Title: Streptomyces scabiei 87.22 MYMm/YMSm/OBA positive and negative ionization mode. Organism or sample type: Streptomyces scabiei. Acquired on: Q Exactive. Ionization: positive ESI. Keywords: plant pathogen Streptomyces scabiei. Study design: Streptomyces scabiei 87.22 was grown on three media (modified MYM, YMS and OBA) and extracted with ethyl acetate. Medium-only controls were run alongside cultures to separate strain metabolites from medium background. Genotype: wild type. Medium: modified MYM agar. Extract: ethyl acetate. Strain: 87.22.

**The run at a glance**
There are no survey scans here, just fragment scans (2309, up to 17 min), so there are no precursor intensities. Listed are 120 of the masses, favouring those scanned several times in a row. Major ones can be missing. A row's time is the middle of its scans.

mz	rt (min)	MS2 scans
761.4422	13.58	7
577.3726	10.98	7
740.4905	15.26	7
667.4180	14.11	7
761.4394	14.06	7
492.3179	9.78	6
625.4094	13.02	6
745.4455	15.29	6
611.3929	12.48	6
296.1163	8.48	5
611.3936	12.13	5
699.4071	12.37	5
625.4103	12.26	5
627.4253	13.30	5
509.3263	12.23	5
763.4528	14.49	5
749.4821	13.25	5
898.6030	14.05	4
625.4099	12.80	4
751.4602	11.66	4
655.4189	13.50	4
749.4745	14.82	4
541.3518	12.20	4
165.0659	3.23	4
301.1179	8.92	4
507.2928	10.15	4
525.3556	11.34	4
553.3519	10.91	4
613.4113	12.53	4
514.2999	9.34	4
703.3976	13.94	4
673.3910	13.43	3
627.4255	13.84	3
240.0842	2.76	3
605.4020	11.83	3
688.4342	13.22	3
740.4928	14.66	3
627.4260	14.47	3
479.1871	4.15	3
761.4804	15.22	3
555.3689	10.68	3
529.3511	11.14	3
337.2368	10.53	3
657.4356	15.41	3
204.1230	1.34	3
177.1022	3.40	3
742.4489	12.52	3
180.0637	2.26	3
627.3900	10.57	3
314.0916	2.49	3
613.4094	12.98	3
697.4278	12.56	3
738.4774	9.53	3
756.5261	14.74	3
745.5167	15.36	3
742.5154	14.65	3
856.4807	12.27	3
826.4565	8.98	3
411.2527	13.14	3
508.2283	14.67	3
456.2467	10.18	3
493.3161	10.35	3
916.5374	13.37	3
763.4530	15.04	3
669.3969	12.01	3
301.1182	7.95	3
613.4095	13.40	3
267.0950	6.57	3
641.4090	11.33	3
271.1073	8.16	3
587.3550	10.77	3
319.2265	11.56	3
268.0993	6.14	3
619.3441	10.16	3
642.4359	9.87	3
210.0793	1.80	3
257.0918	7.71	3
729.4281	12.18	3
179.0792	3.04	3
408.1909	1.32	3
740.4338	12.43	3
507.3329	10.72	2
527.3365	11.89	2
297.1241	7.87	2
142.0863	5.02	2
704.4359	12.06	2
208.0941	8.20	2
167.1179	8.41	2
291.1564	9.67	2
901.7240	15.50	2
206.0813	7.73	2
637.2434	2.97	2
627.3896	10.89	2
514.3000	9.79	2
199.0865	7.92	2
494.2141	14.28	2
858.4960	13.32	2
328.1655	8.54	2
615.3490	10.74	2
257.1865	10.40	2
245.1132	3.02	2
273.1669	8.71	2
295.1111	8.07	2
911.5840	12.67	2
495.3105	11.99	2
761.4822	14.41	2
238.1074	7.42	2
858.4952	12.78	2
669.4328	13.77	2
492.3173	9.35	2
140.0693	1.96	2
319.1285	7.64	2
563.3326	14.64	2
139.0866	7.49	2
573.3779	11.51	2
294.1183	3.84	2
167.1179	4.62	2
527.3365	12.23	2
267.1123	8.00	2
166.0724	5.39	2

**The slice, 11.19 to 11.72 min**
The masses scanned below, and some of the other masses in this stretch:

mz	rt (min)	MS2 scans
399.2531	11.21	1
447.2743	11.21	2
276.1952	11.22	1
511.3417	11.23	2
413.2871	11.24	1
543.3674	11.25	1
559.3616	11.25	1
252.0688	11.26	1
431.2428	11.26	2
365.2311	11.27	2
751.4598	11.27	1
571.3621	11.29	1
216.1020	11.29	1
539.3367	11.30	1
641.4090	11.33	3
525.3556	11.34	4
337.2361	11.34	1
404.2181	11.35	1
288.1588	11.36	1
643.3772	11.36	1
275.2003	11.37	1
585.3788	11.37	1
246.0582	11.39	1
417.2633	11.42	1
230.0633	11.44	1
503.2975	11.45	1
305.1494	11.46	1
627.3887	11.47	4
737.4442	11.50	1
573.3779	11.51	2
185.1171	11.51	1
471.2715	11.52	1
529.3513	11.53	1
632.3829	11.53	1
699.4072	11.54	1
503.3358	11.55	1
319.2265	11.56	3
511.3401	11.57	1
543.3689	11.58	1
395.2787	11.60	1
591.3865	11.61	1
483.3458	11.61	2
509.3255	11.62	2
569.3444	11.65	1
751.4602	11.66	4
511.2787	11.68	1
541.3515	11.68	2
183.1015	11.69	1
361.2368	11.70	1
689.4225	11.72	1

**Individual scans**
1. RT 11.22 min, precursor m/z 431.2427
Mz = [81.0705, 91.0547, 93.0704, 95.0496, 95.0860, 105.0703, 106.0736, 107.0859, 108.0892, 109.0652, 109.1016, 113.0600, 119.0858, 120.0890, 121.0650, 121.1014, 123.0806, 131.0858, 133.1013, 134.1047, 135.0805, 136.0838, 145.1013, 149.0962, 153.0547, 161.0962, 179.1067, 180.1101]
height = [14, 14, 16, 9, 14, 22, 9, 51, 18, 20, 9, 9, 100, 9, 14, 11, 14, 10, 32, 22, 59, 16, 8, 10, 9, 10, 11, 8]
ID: Likely formula C25H34O6 ([M+H]+, ion C25H35O6+).
Peak assignments:
- 179.1067 = C11H15O2+
- 161.0962 = C11H13O+
- 153.0547 = C8H9O3+
- 149.0962 = C10H13O+
- 145.1013 = C11H13+
- 135.0805 = C9H11O+
- 133.1013 = C10H13+
- 131.0858 = C10H11+
- 123.0806 = C8H11O+
- 121.1014 = C9H13+
- 121.0650 = C8H9O+
- 119.0858 = C9H11+
- 113.0600 = C6H9O2+
- 109.1016 = C8H13+
- 109.0652 = C7H9O+
- 107.0859 = C8H11+
- 105.0703 = C8H9+
- 95.0860 = C7H11+
- 95.0496 = C6H7O+
- 93.0704 = C7H9+
- 91.0547 = C7H7+
- 81.0705 = C6H9+

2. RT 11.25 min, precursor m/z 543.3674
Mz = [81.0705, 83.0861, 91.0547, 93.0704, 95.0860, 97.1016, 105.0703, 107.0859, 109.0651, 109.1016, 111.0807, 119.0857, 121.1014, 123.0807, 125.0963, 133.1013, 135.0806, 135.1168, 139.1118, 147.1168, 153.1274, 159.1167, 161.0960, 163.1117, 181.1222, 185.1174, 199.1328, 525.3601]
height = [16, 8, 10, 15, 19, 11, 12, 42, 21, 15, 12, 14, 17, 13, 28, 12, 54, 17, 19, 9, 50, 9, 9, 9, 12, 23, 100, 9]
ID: Ion formula C33H51O6+; adduct and structure open.
Peak assignments:
- 199.1328 = C11H19O3+
- 185.1174 = C10H17O3+
- 181.1222 = C11H17O2+
- 163.1117 = C11H15O+
- 161.0960 = C11H13O+
- 159.1167 = C12H15+
- 153.1274 = C10H17O+
- 147.1168 = C11H15+
- 139.1118 = C9H15O+
- 135.1168 = C10H15+
- 135.0806 = C9H11O+
- 133.1013 = C10H13+
- 125.0963 = C8H13O+
- 123.0807 = C8H11O+
- 121.1014 = C9H13+
- 119.0857 = C9H11+
- 111.0807 = C7H11O+
- 109.1016 = C8H13+
- 109.0651 = C7H9O+
- 107.0859 = C8H11+
- 105.0703 = C8H9+
- 97.1016 = C7H13+
- 95.0860 = C7H11+
- 93.0704 = C7H9+
- 91.0547 = C7H7+
- 83.0861 = C6H11+
- 81.0705 = C6H9+

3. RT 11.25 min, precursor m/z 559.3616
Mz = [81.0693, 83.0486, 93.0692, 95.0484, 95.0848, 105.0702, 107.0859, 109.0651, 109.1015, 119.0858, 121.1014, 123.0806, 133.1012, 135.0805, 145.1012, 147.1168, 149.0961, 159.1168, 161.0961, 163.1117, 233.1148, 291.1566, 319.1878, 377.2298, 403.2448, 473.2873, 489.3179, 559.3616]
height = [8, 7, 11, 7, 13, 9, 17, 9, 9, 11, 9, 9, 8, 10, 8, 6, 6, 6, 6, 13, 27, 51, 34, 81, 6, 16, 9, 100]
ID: By mass alone: 163.1117 C11H15O+, 159.1168 C12H15+, 149.0961 C10H13O+, 147.1168 C11H15+, 145.1012 C11H13+, 135.0805 C9H11O+, 133.1012 C10H13+, 123.0806 C8H11O+, 121.1014 C9H13+, 119.0858 C9H11+, 109.1015 C8H13+, 109.0651 C7H9O+, 107.0859 C8H11+, 105.0702 C8H9+.

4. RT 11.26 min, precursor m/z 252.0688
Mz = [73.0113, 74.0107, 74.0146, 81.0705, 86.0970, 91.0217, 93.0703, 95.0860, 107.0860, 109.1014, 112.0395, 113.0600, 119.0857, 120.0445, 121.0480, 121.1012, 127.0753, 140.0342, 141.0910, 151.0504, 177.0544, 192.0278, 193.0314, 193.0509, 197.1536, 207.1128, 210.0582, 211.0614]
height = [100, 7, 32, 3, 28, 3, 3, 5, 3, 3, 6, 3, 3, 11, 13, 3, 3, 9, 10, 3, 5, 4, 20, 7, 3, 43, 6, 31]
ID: By mass alone: 140.0342 C6H6NO3+, 112.0395 C5H6NO2+.

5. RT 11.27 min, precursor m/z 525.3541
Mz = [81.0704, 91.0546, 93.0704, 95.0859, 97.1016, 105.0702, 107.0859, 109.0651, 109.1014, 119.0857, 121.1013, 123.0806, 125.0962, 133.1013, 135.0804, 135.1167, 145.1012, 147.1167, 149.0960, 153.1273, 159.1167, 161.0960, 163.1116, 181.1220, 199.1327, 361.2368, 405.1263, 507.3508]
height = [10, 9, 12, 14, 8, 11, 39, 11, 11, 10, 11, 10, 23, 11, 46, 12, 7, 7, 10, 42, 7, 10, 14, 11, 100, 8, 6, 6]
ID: By mass alone: 163.1116 C11H15O+, 161.0960 C11H13O+, 159.1167 C12H15+, 153.1273 C10H17O+, 149.0960 C10H13O+, 147.1167 C11H15+, 145.1012 C11H13+, 135.1167 C10H15+, 135.0804 C9H11O+, 133.1013 C10H13+, 125.0962 C8H13O+, 123.0806 C8H11O+, 121.1013 C9H13+, 119.0857 C9H11+, 109.1014 C8H13+, 109.0651 C7H9O+, 107.0859 C8H11+, 105.0702 C8H9+, 97.1016 C7H13+, 95.0859 C7H11+, 93.0704 C7H9+, 91.0546 C7H7+, 81.0704 C6H9+. Formula candidates: C28H49N2O7+, score 0.24.

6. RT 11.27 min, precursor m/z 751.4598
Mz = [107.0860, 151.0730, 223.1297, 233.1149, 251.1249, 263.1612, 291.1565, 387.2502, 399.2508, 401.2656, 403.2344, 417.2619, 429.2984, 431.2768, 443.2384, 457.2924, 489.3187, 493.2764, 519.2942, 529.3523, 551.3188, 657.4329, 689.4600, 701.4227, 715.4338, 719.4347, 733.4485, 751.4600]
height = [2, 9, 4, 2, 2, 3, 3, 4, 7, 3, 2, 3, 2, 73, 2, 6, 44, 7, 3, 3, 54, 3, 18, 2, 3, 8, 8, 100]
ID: Tentative composition C39H68NaO12+.
Peak assignments:
- 751.4600 = C39H68NaO12+ (precursor)
- 719.4347 = C38H64NaO11+
- 689.4600 = C38H66NaO9+
- 551.3188 = C28H48NaO9+
- 489.3187 = C27H46NaO6+
- 457.2924 = C26H42NaO5+
- 431.2768 = C24H40NaO5+
- 399.2508 = C23H36NaO4+
- 387.2502 = C22H36NaO4+
- 291.1565 = C15H24NaO4+
- 151.0730 = C7H12NaO2+
Possible structures for C39H68O12 [M+Na]+ (probability):
- CCC1(C2OC(C3OC(CO)(OCCOC)C(C)CC3C)CC2C)CCC(C2(C)CCC3(CC(O)C(C)C(C(C)C(OC)C(C)C(=O)O)O3)O2)O1 (10%)
- not listed (90%)

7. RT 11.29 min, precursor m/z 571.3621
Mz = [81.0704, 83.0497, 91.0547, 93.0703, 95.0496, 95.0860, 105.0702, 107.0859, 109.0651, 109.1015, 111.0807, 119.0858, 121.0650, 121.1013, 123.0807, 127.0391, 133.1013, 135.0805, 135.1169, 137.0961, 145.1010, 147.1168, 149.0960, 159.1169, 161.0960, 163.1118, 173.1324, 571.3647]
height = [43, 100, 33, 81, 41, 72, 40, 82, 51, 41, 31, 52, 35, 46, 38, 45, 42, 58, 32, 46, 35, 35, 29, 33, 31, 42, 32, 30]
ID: Ion formula C34H51O7+; adduct and structure open.
Peak assignments:
- 571.3647 = C34H51O7+ (precursor)
- 173.1324 = C13H17+
- 163.1118 = C11H15O+
- 161.0960 = C11H13O+
- 159.1169 = C12H15+
- 149.0960 = C10H13O+
- 147.1168 = C11H15+
- 145.1010 = C11H13+
- 137.0961 = C9H13O+
- 135.1169 = C10H15+
- 135.0805 = C9H11O+
- 133.1013 = C10H13+
- 127.0391 = C6H7O3+
- 123.0807 = C8H11O+
- 121.1013 = C9H13+
- 121.0650 = C8H9O+
- 119.0858 = C9H11+
- 111.0807 = C7H11O+
- 109.1015 = C8H13+
- 109.0651 = C7H9O+
- 107.0859 = C8H11+
- 105.0702 = C8H9+
- 95.0860 = C7H11+
- 95.0496 = C6H7O+
- 93.0703 = C7H9+
- 91.0547 = C7H7+
- 83.0497 = C5H7O+
- 81.0704 = C6H9+

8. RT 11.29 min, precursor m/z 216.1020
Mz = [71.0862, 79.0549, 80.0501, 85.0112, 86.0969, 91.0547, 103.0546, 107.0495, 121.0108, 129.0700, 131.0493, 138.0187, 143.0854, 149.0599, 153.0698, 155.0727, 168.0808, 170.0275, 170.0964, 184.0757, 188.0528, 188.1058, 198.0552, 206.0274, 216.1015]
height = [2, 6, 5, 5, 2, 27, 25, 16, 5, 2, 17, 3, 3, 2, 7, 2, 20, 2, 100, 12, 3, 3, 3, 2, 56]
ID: Level 2: 3-phenyl-2-pyrrolylpropanoic acid | C13H13NO2 | [M+H]+ | O=C(O)C(Cc1ccccc1)n1cccc1 A positional isomer or stereoisomer could give the same spectrum.
Peak assignments:
- 216.1015 = C13H14NO2+ (precursor)
- 170.0964 = C12H12N+
- 168.0808 = C12H10N+
- 153.0698 = C12H9+
- 149.0599 = C9H9O2+ from *C(Cc1ccccc1)C(=O)O
- 143.0854 = C11H11+
- 131.0493 = C9H7O+
- 129.0700 = C10H9+
- 107.0495 = C7H7O+
- 103.0546 = C8H7+
- 91.0547 = C7H7+ benzyl/tropylium
- 80.0501 = C5H6N+
- 79.0549 = C6H7+ from *c1ccccc1

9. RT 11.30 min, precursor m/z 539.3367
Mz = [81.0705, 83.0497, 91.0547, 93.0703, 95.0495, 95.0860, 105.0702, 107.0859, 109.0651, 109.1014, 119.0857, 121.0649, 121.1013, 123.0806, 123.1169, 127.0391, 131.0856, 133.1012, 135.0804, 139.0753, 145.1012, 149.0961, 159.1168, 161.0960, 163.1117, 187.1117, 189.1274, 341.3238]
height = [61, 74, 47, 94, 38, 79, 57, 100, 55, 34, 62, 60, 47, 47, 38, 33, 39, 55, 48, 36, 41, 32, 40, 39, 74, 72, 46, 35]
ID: Tentative composition C33H47O6+.
Peak assignments:
- 189.1274 = C13H17O+
- 187.1117 = C13H15O+
- 163.1117 = C11H15O+
- 161.0960 = C11H13O+
- 159.1168 = C12H15+
- 149.0961 = C10H13O+
- 145.1012 = C11H13+
- 139.0753 = C8H11O2+
- 135.0804 = C9H11O+
- 133.1012 = C10H13+
- 131.0856 = C10H11+
- 127.0391 = C6H7O3+
- 123.1169 = C9H15+
- 123.0806 = C8H11O+
- 121.1013 = C9H13+
- 121.0649 = C8H9O+
- 119.0857 = C9H11+
- 109.1014 = C8H13+
- 109.0651 = C7H9O+
- 107.0859 = C8H11+
- 105.0702 = C8H9+
- 95.0860 = C7H11+
- 95.0495 = C6H7O+
- 93.0703 = C7H9+
- 91.0547 = C7H7+
- 83.0497 = C5H7O+
- 81.0705 = C6H9+

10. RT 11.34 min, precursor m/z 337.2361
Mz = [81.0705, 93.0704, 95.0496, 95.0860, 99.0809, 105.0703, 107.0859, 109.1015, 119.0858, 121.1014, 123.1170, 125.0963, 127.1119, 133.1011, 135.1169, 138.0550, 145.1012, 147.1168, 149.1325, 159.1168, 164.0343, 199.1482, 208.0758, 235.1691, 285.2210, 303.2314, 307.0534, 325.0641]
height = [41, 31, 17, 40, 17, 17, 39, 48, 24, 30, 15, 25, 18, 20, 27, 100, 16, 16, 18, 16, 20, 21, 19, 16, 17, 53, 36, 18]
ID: Tentative composition C20H33O4+.
Peak assignments:
- 235.1691 = C15H23O2+
- 159.1168 = C12H15+
- 149.1325 = C11H17+
- 147.1168 = C11H15+
- 145.1012 = C11H13+
- 135.1169 = C10H15+
- 133.1011 = C10H13+
- 127.1119 = C8H15O+
- 125.0963 = C8H13O+
- 123.1170 = C9H15+
- 121.1014 = C9H13+
- 119.0858 = C9H11+
- 109.1015 = C8H13+
- 107.0859 = C8H11+
- 105.0703 = C8H9+
- 99.0809 = C6H11O+
- 95.0860 = C7H11+
- 95.0496 = C6H7O+
- 93.0704 = C7H9+
- 81.0705 = C6H9+

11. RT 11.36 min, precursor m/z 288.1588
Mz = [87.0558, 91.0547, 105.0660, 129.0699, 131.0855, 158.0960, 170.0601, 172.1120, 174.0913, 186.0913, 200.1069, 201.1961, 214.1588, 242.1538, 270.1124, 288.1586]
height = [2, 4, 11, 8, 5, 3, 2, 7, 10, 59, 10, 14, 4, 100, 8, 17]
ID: Likely formula C17H21NO3 ([M+H]+, ion C17H22NO3+). Likely class: Carboxylic acids and derivatives.
Peak assignments:
- 288.1586 = C17H22NO3+ (precursor)
- 242.1538 = C16H20NO+
- 214.1588 = C15H20N+
- 200.1069 = C13H14NO+
- 186.0913 = C12H12NO+
- 174.0913 = C11H12NO+
- 172.1120 = C12H14N+
- 131.0855 = C10H11+
- 129.0699 = C10H9+

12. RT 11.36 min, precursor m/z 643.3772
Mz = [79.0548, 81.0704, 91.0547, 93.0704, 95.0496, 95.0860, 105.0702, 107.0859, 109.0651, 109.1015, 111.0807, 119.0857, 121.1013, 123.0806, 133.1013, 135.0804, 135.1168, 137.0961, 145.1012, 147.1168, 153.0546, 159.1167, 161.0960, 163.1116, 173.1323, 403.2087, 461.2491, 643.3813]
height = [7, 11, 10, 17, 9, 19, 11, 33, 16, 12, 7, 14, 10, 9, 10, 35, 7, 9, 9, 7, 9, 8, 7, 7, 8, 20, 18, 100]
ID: By mass alone: 173.1323 C13H17+, 163.1116 C11H15O+, 161.0960 C11H13O+, 159.1167 C12H15+, 153.0546 C8H9O3+, 147.1168 C11H15+, 145.1012 C11H13+, 137.0961 C9H13O+, 135.1168 C10H15+, 135.0804 C9H11O+, 133.1013 C10H13+, 123.0806 C8H11O+, 121.1013 C9H13+, 119.0857 C9H11+, 111.0807 C7H11O+, 109.1015 C8H13+, 109.0651 C7H9O+, 107.0859 C8H11+, 105.0702 C8H9+, 95.0860 C7H11+, 95.0496 C6H7O+, 93.0704 C7H9+, 91.0547 C7H7+, 81.0704 C6H9+, 79.0548 C6H7+.

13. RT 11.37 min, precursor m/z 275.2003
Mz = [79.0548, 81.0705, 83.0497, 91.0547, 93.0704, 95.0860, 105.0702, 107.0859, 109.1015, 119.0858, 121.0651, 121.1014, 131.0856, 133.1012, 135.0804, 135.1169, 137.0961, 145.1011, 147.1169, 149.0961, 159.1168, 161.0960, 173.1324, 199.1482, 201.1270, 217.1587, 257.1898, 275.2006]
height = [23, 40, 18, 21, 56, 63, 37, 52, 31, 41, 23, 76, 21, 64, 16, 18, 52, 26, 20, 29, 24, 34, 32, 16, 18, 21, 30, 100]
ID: Ion formula C18H27O2+; adduct and structure open.
Peak assignments:
- 275.2006 = C18H27O2+ (precursor)
- 257.1898 = C18H25O+
- 217.1587 = C15H21O+
- 201.1270 = C14H17O+
- 199.1482 = C15H19+
- 173.1324 = C13H17+
- 161.0960 = C11H13O+
- 159.1168 = C12H15+
- 149.0961 = C10H13O+
- 147.1169 = C11H15+
- 145.1011 = C11H13+
- 137.0961 = C9H13O+
- 135.1169 = C10H15+
- 135.0804 = C9H11O+
- 133.1012 = C10H13+
- 131.0856 = C10H11+
- 121.1014 = C9H13+
- 121.0651 = C8H9O+
- 119.0858 = C9H11+
- 109.1015 = C8H13+
- 107.0859 = C8H11+
- 105.0702 = C8H9+
- 95.0860 = C7H11+
- 93.0704 = C7H9+
- 91.0547 = C7H7+
- 83.0497 = C5H7O+
- 81.0705 = C6H9+
- 79.0548 = C6H7+

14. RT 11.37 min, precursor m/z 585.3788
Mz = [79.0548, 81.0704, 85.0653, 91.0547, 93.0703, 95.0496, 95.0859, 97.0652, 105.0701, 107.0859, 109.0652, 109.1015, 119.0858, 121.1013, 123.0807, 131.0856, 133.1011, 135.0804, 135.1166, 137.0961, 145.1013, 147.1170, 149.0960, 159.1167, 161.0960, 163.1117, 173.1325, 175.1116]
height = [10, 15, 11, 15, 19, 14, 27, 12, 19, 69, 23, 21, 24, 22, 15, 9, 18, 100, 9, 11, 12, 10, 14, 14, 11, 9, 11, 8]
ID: Level 3: related to the [M+H]+ ion of Alisol C monoacetate, CC(=O)OC(CC(C)C1=C2CC(O)C3C4(C)CCC(=O)C(C)(C)C4CCC3(C)C2(C)CC1=O)C1OC1(C)C, with +C3H4O (+56.0262 Da). Formula C35H52O7, [M+H]+. Treat the relationship as a lead only.
Peak assignments:
- 175.1116 = C12H15O+
- 173.1325 = C13H17+
- 163.1117 = C11H15O+
- 161.0960 = C11H13O+
- 159.1167 = C12H15+
- 149.0960 = C10H13O+
- 147.1170 = C11H15+
- 145.1013 = C11H13+
- 137.0961 = C9H13O+
- 135.1166 = C10H15+
- 135.0804 = C9H11O+
- 133.1011 = C10H13+
- 131.0856 = C10H11+
- 123.0807 = C8H11O+
- 121.1013 = C9H13+
- 119.0858 = C9H11+
- 109.1015 = C8H13+
- 109.0652 = C7H9O+
- 107.0859 = C8H11+
- 105.0701 = C8H9+
- 95.0859 = C7H11+
- 93.0703 = C7H9+
- 91.0547 = C7H7+
- 81.0704 = C6H9+

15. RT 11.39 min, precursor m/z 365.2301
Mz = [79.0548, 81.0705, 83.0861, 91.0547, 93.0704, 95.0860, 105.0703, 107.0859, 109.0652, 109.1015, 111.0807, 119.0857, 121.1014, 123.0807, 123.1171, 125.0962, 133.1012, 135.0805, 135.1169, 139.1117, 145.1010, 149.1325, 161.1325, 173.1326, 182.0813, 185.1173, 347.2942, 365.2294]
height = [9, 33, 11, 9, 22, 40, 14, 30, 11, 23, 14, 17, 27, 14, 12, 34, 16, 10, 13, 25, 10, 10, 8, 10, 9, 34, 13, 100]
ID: By mass alone: 173.1326 C13H17+, 161.1325 C12H17+, 149.1325 C11H17+, 145.1010 C11H13+, 139.1117 C9H15O+, 135.1169 C10H15+, 135.0805 C9H11O+, 133.1012 C10H13+, 125.0962 C8H13O+, 123.1171 C9H15+, 123.0807 C8H11O+, 121.1014 C9H13+, 119.0857 C9H11+, 111.0807 C7H11O+, 109.1015 C8H13+, 109.0652 C7H9O+, 107.0859 C8H11+, 105.0703 C8H9+, 95.0860 C7H11+, 93.0704 C7H9+, 91.0547 C7H7+, 81.0705 C6H9+, 79.0548 C6H7+. Formula candidates: C19H34NaO5+, score 0.08.

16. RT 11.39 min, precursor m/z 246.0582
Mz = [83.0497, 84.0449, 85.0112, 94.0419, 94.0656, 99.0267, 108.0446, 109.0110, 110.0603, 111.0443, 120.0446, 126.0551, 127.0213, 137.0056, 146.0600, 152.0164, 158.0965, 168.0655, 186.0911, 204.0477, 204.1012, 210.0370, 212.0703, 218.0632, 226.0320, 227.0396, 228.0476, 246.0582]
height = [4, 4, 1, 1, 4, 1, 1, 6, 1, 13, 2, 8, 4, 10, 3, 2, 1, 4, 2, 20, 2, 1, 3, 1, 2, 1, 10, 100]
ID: Likely formula C13H11NO2S ([M+H]+, ion C13H12NO2S+).
Peak assignments:
- 246.0582 = C13H12NO2S+ (precursor)
- 228.0476 = C13H10NOS+
- 218.0632 = C12H12NOS+
- 212.0703 = C13H10NO2+
- 210.0370 = C13H8NS+
- 204.0477 = C11H10NOS+
- 186.0911 = C12H12NO+
- 158.0965 = C11H12N+
- 152.0164 = C7H6NOS+
- 146.0600 = C9H8NO+
- 137.0056 = C7H5OS+
- 127.0213 = C6H7OS+
- 126.0551 = C6H8NO2+
- 120.0446 = C7H6NO+
- 111.0443 = C6H7O2+
- 110.0603 = C6H8NO+
- 109.0110 = C6H5S+
- 108.0446 = C6H6NO+
- 99.0267 = C5H7S+
- 94.0656 = C6H8N+
- 85.0112 = C4H5S+
- 84.0449 = C4H6NO+
- 83.0497 = C5H7O+

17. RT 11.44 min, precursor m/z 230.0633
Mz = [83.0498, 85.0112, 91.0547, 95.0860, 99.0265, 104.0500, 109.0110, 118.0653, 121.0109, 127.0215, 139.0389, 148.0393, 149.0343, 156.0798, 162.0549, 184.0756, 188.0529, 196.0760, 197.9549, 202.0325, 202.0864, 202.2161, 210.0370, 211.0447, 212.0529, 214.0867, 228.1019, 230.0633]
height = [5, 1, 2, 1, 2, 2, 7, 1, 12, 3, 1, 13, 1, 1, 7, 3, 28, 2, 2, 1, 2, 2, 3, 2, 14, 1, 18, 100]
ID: Likely formula C13H11NOS ([M+H]+, ion C13H12NOS+).
Peak assignments:
- 230.0633 = C13H12NOS+ (precursor)
- 212.0529 = C13H10NS+
- 202.0325 = C11H8NOS+
- 196.0760 = C13H10NO+
- 188.0529 = C11H10NS+
- 184.0756 = C12H10NO+
- 127.0215 = C6H7OS+
- 121.0109 = C7H5S+
- 118.0653 = C8H8N+
- 109.0110 = C6H5S+
- 104.0500 = C7H6N+
- 99.0265 = C5H7S+
- 91.0547 = C7H7+
- 85.0112 = C4H5S+
- 83.0498 = C5H7O+
Possible structures for C13H11NOS [M+H]+ (probability):
- CC(=O)C=Cc1csc(-c2ccccc2)n1 (in silico) (7%)
- 2-phenyl-5,6-dihydro-4H-1,3-benzothiazol-7-one, O=C1CCCc2nc(-c3ccccc3)sc21 (7%)
- 2-phenyl-6,7-dihydro-5H-1,3-benzothiazol-4-one, O=C1CCCc2sc(-c3ccccc3)nc21 (6%)
- not listed (80%)

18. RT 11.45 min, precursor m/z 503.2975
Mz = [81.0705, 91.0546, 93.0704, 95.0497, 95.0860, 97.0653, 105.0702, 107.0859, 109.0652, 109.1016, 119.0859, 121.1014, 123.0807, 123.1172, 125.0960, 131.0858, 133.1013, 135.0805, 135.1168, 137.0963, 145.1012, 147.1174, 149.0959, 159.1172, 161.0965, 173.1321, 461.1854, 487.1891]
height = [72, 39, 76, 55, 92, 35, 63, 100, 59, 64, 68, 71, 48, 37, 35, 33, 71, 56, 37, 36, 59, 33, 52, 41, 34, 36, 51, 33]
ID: Likely formula C27H44O7 ([M+Na]+, ion C27H44NaO7+).
Peak assignments:
- 173.1321 = C13H17+
- 161.0965 = C11H13O+
- 159.1172 = C12H15+
- 149.0959 = C10H13O+
- 147.1174 = C11H15+
- 145.1012 = C11H13+
- 137.0963 = C9H13O+
- 135.1168 = C10H15+
- 135.0805 = C9H11O+
- 133.1013 = C10H13+
- 131.0858 = C10H11+
- 125.0960 = C8H13O+
- 123.1172 = C9H15+
- 123.0807 = C8H11O+
- 121.1014 = C9H13+
- 119.0859 = C9H11+
- 109.1016 = C8H13+
- 109.0652 = C7H9O+
- 107.0859 = C8H11+
- 105.0702 = C8H9+
- 97.0653 = C6H9O+
- 95.0860 = C7H11+
- 95.0497 = C6H7O+
- 93.0704 = C7H9+
- 91.0546 = C7H7+
- 81.0705 = C6H9+

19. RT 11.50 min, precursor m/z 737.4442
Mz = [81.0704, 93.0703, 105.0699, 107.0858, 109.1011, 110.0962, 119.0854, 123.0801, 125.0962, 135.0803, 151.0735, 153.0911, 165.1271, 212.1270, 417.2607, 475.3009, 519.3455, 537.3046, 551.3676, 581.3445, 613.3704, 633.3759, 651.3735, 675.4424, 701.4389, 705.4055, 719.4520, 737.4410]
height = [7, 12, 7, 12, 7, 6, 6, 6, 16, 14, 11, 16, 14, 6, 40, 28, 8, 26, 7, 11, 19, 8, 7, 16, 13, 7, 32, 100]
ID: By mass alone: 153.0911 C9H13O2+, 135.0803 C9H11O+, 125.0962 C8H13O+, 119.0854 C9H11+, 110.0962 C7H12N+, 109.1011 C8H13+, 107.0858 C8H11+, 105.0699 C8H9+, 93.0703 C7H9+, 81.0704 C6H9+.

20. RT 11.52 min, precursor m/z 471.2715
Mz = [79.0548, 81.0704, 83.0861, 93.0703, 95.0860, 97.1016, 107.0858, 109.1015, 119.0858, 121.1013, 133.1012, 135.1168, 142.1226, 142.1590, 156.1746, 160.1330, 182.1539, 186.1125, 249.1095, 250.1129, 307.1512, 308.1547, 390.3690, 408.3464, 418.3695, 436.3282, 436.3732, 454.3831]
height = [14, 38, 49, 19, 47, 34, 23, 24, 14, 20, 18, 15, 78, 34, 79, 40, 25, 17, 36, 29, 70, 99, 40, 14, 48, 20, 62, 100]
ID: By mass alone: 160.1330 C8H18NO2+, 156.1746 C10H22N+, 142.1590 C9H20N+, 142.1226 C8H16NO+, 135.1168 C10H15+, 133.1012 C10H13+, 121.1013 C9H13+, 119.0858 C9H11+, 109.1015 C8H13+, 107.0858 C8H11+, 97.1016 C7H13+, 95.0860 C7H11+, 93.0703 C7H9+, 83.0861 C6H11+, 81.0704 C6H9+, 79.0548 C6H7+.

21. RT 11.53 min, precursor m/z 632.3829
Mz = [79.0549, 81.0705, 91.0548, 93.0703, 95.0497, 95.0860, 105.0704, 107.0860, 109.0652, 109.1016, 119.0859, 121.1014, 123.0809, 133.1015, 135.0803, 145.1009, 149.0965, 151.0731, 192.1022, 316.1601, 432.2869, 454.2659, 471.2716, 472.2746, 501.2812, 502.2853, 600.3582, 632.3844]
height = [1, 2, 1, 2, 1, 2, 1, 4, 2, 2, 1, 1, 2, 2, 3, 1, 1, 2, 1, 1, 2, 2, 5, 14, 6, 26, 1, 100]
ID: By mass alone: 135.0803 C9H11O+, 133.1015 C10H13+, 123.0809 C8H11O+, 121.1014 C9H13+, 119.0859 C9H11+, 109.1016 C8H13+, 109.0652 C7H9O+, 107.0860 C8H11+, 105.0704 C8H9+, 95.0860 C7H11+, 93.0703 C7H9+.

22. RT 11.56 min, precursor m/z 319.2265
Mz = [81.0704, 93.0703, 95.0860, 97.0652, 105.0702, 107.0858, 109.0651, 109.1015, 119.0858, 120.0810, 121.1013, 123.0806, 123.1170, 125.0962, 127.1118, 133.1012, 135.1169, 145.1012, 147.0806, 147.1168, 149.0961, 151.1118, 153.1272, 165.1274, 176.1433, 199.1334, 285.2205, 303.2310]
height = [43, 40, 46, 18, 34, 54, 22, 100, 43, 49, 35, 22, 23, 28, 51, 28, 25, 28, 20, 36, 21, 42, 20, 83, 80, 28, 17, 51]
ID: By mass alone: 165.1274 C11H17O+, 153.1272 C10H17O+, 151.1118 C10H15O+, 149.0961 C10H13O+, 147.1168 C11H15+, 145.1012 C11H13+, 135.1169 C10H15+, 133.1012 C10H13+, 127.1118 C8H15O+, 125.0962 C8H13O+, 123.1170 C9H15+, 123.0806 C8H11O+, 121.1013 C9H13+, 119.0858 C9H11+, 109.1015 C8H13+, 109.0651 C7H9O+, 107.0858 C8H11+, 105.0702 C8H9+, 97.0652 C6H9O+, 95.0860 C7H11+, 93.0703 C7H9+, 81.0704 C6H9+.

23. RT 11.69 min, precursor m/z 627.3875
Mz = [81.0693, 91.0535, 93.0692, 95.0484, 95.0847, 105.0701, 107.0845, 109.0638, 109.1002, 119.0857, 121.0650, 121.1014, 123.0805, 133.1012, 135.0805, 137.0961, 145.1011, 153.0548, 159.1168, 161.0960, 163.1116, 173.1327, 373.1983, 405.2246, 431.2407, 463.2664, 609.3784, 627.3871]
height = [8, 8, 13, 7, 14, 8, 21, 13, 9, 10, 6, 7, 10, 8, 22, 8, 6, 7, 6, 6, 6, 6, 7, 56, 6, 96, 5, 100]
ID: By mass alone: 173.1327 C13H17+, 163.1116 C11H15O+, 161.0960 C11H13O+, 159.1168 C12H15+, 153.0548 C8H9O3+, 145.1011 C11H13+, 137.0961 C9H13O+, 135.0805 C9H11O+, 133.1012 C10H13+, 123.0805 C8H11O+, 121.1014 C9H13+, 121.0650 C8H9O+, 119.0857 C9H11+, 105.0701 C8H9+. Formula candidates: C35H56NaO8+, score 0.08.

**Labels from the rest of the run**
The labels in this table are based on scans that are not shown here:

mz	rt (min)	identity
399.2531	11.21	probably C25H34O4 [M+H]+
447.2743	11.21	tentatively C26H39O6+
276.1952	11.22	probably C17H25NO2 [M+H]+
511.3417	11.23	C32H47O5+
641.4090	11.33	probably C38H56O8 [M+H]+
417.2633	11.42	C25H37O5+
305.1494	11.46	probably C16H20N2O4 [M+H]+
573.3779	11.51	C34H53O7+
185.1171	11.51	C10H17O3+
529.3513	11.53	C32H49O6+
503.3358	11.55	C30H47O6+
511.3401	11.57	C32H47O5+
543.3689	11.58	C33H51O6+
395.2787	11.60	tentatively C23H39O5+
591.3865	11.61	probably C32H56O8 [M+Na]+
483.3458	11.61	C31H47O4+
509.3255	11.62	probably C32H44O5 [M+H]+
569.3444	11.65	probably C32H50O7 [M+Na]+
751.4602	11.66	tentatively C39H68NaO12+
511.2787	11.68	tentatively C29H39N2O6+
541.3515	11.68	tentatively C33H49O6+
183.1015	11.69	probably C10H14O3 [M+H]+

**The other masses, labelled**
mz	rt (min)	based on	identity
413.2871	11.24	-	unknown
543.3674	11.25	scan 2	C33H51O6+
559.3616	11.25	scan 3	unknown
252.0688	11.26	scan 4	unknown
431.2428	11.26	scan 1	probably C25H34O6 [M+H]+
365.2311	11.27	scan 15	unknown
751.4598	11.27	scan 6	tentatively C39H68NaO12+
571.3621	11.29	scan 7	C34H51O7+
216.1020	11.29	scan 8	putatively 3-phenyl-2-pyrrolylpropanoic acid, C13H13NO2 [M+H]+
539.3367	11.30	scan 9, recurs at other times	tentatively C33H47O6+ (perhaps background, or a peak's tail)
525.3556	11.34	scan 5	unknown
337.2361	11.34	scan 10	tentatively C20H33O4+
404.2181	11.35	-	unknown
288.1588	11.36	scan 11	probably C17H21NO3 [M+H]+
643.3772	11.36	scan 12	unknown
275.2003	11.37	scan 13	C18H27O2+
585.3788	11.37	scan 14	probably C35H52O7 [M+H]+
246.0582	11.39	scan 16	probably C13H11NO2S [M+H]+
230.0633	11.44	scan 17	probably C13H11NOS [M+H]+
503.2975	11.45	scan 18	probably C27H44O7 [M+Na]+
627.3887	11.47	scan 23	unknown
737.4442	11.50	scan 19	unknown
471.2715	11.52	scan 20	unknown
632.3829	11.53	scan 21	unknown
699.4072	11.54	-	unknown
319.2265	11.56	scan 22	unknown
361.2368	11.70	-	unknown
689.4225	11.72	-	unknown